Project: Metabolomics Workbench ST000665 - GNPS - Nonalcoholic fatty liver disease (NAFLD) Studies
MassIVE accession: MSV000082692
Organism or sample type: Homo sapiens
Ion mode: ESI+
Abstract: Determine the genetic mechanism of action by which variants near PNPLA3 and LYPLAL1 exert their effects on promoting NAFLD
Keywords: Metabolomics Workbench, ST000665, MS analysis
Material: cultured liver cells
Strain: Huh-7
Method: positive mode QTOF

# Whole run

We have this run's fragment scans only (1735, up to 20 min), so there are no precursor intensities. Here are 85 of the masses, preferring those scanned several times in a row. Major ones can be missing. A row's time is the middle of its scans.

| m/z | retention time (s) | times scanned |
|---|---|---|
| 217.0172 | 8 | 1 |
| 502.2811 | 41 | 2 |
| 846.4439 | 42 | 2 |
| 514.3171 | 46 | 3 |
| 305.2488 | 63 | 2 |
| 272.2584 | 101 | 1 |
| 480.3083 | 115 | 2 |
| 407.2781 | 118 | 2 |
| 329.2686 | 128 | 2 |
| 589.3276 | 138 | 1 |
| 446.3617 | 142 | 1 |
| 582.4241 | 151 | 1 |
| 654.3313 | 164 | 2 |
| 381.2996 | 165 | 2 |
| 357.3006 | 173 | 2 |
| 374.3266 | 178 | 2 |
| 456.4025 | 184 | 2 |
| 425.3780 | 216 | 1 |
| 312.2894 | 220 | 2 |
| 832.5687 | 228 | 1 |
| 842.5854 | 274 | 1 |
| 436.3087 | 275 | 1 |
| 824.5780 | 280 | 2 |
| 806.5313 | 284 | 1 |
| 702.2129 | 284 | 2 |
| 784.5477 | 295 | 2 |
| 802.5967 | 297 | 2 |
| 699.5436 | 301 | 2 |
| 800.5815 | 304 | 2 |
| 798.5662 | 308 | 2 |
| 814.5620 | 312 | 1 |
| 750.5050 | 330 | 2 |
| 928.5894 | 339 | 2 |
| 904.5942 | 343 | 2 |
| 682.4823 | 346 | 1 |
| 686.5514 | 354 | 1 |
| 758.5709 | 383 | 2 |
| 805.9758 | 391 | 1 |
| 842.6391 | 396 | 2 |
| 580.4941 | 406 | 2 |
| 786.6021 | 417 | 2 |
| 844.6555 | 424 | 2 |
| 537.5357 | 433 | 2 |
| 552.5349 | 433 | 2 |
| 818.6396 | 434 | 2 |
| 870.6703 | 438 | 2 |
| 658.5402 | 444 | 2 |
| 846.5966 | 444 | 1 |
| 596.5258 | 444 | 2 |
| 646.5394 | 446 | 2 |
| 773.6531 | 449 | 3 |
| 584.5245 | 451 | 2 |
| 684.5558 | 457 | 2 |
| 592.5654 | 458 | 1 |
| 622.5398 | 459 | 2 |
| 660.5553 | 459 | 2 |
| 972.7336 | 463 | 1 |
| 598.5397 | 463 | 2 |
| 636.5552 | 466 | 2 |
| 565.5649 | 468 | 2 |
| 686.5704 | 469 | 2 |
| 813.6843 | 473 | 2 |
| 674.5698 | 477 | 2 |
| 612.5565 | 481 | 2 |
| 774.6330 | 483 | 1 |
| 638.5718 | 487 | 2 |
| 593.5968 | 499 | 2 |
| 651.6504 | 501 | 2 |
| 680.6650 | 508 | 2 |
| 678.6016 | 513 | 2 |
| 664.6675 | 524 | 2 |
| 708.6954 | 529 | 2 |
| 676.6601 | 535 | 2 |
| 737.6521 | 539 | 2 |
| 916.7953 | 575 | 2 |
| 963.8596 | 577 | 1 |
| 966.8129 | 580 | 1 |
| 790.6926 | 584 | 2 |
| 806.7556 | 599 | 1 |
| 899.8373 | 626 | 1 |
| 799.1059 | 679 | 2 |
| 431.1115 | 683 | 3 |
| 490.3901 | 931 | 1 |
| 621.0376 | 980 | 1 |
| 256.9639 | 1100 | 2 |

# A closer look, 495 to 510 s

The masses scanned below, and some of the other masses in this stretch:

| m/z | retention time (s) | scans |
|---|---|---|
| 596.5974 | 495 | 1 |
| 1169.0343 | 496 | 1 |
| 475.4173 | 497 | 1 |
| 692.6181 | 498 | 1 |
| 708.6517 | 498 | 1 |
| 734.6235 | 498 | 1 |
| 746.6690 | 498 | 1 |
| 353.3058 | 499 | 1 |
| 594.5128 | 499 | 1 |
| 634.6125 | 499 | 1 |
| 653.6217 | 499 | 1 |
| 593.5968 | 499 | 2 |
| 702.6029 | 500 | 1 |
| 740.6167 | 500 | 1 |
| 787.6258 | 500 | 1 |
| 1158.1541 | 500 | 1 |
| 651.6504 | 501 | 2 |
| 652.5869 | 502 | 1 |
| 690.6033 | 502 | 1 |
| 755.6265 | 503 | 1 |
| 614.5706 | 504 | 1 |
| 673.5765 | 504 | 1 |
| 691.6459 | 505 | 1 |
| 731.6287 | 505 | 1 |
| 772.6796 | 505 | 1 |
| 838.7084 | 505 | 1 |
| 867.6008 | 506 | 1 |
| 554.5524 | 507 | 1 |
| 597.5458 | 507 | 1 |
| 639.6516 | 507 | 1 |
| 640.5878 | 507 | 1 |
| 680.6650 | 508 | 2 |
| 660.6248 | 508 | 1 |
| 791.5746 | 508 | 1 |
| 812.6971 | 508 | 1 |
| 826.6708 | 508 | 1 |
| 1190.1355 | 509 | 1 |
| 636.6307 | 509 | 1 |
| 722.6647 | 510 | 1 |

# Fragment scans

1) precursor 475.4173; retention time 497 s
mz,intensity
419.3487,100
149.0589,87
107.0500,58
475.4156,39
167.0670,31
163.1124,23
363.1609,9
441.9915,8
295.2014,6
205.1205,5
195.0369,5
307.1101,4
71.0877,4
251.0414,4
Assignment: Fragments with one fitting formula: 163.1124 C11H15O+, 107.0500 C7H7O+.

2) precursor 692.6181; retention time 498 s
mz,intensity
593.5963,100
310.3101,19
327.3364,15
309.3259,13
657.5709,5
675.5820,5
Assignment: Reads as inorganic or metal-containing ion.

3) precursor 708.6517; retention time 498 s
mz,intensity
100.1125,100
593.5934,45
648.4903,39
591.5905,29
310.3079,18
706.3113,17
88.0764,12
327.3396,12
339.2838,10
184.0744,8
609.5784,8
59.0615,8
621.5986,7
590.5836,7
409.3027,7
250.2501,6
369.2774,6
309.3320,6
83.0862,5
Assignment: Fragments with one fitting formula: 100.1125 C6H14N+, 88.0764 C4H10NO+.

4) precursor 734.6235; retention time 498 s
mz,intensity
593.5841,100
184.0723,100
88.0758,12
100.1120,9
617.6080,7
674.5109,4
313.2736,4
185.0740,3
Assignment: Fragments with one fitting formula: 100.1120 C6H14N+, 88.0758 C4H10NO+.

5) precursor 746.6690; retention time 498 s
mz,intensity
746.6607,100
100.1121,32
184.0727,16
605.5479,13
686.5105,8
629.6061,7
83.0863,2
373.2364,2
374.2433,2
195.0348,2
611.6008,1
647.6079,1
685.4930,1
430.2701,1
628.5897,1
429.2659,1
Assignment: Fragments with one fitting formula: 100.1121 C6H14N+, 83.0863 C6H11+.

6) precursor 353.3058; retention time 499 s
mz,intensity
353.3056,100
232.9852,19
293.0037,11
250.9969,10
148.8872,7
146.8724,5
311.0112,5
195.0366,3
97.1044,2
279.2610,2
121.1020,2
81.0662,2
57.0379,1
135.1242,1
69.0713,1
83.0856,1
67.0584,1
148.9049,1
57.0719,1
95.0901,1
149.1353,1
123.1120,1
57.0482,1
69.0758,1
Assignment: Ion formula probably C22H41O3+. This spectrum alone may not be enough to confirm it.

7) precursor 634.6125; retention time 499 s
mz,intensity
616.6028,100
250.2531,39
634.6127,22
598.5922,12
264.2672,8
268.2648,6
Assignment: Likely formula C41H79NO3 ([M+H]+, ion C41H80NO3+). Class: Sphingolipids.
Annotated peaks: 634.6127 precursor; 616.6028 C41H78NO2+ (H2O lost); 598.5922 C41H76NO+ (2 H2O lost); 268.2648 C17H34NO+; 250.2531 C17H32N+

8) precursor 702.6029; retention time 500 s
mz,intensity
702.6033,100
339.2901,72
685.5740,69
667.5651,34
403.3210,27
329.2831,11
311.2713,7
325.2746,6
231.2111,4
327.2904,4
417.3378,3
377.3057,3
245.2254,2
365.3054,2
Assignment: Lipid: DG 18:1_23:4 (C44H76O5, [M+NH4]+).
Annotated peaks: 702.6033 precursor; 685.5740 C44H77O5+ (NH3 lost); 667.5651 C44H75O4+ (H2O + NH3 lost); 403.3210 C26H43O3+; 339.2901 C21H39O3+; 329.2831 C23H37O+; 327.2904 C20H39O3+; 325.2746 C20H37O3+; 231.2111 C17H27+

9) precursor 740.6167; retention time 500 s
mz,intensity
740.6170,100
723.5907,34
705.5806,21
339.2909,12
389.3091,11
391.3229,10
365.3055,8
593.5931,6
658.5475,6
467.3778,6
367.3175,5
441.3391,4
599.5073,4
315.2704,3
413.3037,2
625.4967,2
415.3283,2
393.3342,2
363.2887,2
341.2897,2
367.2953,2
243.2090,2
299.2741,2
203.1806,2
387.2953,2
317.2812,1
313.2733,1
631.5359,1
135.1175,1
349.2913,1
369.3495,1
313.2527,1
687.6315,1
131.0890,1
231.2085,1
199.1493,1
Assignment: Ion formula C47H82NO5+; adduct and structure open. Class: Glycerolipids.
Annotated peaks: 740.6170 precursor; 723.5907 C47H79O5+ (NH3 lost); 705.5806 C47H77O4+ (H2O + NH3 lost); 599.5073 C39H67O4+ (C8H15NO lost); 593.5931 C42H75N+•; 467.3778 C31H49NO2+•; 441.3391 C29H45O3+; 413.3037 C27H41O3+; 391.3229 C25H43O3+; 389.3091 C28H39N+•; 365.3055 C23H41O3+; 363.2887 C23H39O3+; 349.2913 C26H37+; 339.2909 C21H39O3+; 315.2704 C22H35O+; 313.2733 C19H37O3+; 299.2741 C22H35+; 203.1806 C15H23+; 135.1175 C10H15+

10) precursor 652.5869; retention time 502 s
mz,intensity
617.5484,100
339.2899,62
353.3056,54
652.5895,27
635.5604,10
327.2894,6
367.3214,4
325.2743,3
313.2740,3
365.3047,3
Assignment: Level 3: DG 18:1_19:1 | C40H74O5 | [M+NH4]+.
Annotated peaks: 652.5895 precursor; 635.5604 C40H75O5+ (NH3 lost); 617.5484 C40H73O4+ (H2O + NH3 lost); 367.3214 C23H43O3+; 353.3056 C22H41O3+; 339.2899 C21H39O3+; 327.2894 C20H39O3+

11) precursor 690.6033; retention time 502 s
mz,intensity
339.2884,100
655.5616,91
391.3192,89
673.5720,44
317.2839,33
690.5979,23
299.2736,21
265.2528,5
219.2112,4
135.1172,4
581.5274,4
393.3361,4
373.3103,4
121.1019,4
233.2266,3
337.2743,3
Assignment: Fragments are those of a diacylglycerol. Mass fits DG 18:1_22:3, C43H76O5, as [M+NH4]+.
Annotated peaks: 690.5979 precursor; 391.3192 C25H43O3+; 339.2884 C21H39O3+; 317.2839 C22H37O+; 299.2736 C22H35+; 265.2528 C18H33O+; 219.2112 C16H27+

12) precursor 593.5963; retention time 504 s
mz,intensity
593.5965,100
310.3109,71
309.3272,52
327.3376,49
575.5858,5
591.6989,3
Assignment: Ion formula C38H77N2O2+; adduct and structure open. Class: Fatty Acyls.
Annotated peaks: 593.5965 precursor; 575.5858 C38H75N2O+ (H2O lost); 327.3376 C20H43N2O+; 310.3109 C20H40NO+; 309.3272 C20H41N2+

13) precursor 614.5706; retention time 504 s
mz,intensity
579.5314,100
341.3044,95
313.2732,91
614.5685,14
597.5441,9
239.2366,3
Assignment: Level 3: DG 16:0_18:0 | C37H72O5 | [M+NH4]+.
Annotated peaks: 614.5685 precursor; 597.5441 C37H73O5+ (NH3 lost); 341.3044 C21H41O3+; 313.2732 C19H37O3+

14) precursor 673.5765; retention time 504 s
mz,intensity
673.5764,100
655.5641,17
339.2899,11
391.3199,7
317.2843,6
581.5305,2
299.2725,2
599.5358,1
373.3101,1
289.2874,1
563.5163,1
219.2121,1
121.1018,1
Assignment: Elutes with scan 11, and together they fit one molecule, C43H76O5, as [M+NH4]+ there and [M+H]+ here. The ion is then C43H77O5+.
Annotated peaks: 673.5764 precursor; 655.5641 C43H75O4+ (H2O lost); 581.5305 C40H69O2+ (C3H8O3 lost); 563.5163 C40H67O+; 391.3199 C25H43O3+; 373.3101 C25H41O2+; 339.2899 C21H39O3+; 317.2843 C22H37O+; 299.2725 C22H35+

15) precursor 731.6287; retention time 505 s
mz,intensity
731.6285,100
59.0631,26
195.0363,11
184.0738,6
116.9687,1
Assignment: Ion formula C45H83N2O5+; adduct and structure open. This ion alone may not settle the call.

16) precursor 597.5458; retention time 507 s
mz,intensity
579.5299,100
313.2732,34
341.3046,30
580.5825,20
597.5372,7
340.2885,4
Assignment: Elutes with scan 13, and together they fit one molecule, C37H72O5, as [M+NH4]+ there and [M+H]+ here. That would make the ion C37H73O5+.

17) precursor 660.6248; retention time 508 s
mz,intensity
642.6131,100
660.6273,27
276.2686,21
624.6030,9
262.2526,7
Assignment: Precursor loses H2O to 642.6131. Ranked ion formulas (unconfirmed): C41H83NNaO3+, score 0.16.

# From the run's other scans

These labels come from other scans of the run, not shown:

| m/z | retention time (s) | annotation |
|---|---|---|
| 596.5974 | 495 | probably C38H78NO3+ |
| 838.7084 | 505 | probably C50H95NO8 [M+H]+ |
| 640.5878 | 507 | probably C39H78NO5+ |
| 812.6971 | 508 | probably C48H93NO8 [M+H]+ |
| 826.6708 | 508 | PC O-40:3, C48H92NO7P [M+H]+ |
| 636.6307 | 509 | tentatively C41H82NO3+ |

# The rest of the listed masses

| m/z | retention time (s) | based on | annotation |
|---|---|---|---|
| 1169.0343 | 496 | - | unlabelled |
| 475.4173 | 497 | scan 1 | unlabelled |
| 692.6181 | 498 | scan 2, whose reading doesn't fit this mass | unlabelled |
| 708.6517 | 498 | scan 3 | unlabelled |
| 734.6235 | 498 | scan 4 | unlabelled |
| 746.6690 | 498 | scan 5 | unlabelled |
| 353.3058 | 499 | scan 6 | tentatively C22H41O3+ |
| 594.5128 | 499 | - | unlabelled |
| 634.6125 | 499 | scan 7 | probably C41H79NO3 [M+H]+ |
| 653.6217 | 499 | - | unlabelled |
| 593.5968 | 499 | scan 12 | C38H77N2O2+ |
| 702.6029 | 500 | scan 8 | DG 18:1_23:4, C44H76O5 [M+NH4]+ |
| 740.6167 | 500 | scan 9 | C47H82NO5+ |
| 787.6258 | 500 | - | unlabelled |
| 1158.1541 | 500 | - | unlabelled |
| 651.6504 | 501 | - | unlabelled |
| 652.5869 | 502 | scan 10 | DG 18:1_19:1, C40H74O5 [M+NH4]+ |
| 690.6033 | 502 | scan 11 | DG 18:1_22:3, C43H76O5 [M+NH4]+ |
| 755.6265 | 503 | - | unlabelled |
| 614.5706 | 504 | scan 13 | DG 16:0_18:0, C37H72O5 [M+NH4]+ |
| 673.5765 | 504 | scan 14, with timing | probably [M+H]+ of the molecule that gives 690.6033 (DG 18:1_22:3) |
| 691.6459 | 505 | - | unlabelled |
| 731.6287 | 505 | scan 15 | probably C45H83N2O5+ |
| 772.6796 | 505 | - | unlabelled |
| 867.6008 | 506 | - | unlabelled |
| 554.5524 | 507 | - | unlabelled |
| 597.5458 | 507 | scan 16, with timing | probably [M+H]+ of the molecule that gives 614.5706 (DG 16:0_18:0) |
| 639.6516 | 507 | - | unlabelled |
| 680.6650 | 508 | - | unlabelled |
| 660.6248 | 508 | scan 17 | unlabelled |
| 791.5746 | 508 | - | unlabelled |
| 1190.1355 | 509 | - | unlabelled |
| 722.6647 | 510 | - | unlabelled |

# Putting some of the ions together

- At 502 s, 2 masses probably come from one molecule, DG 18:1_22:3 (C43H76O5): 690.6033 [M+NH4]+ and 673.5765 [M+H]+.
- At 504 s, 2 masses probably come from one molecule, DG 16:0_18:0 (C37H72O5): 614.5706 [M+NH4]+ and 597.5458 [M+H]+.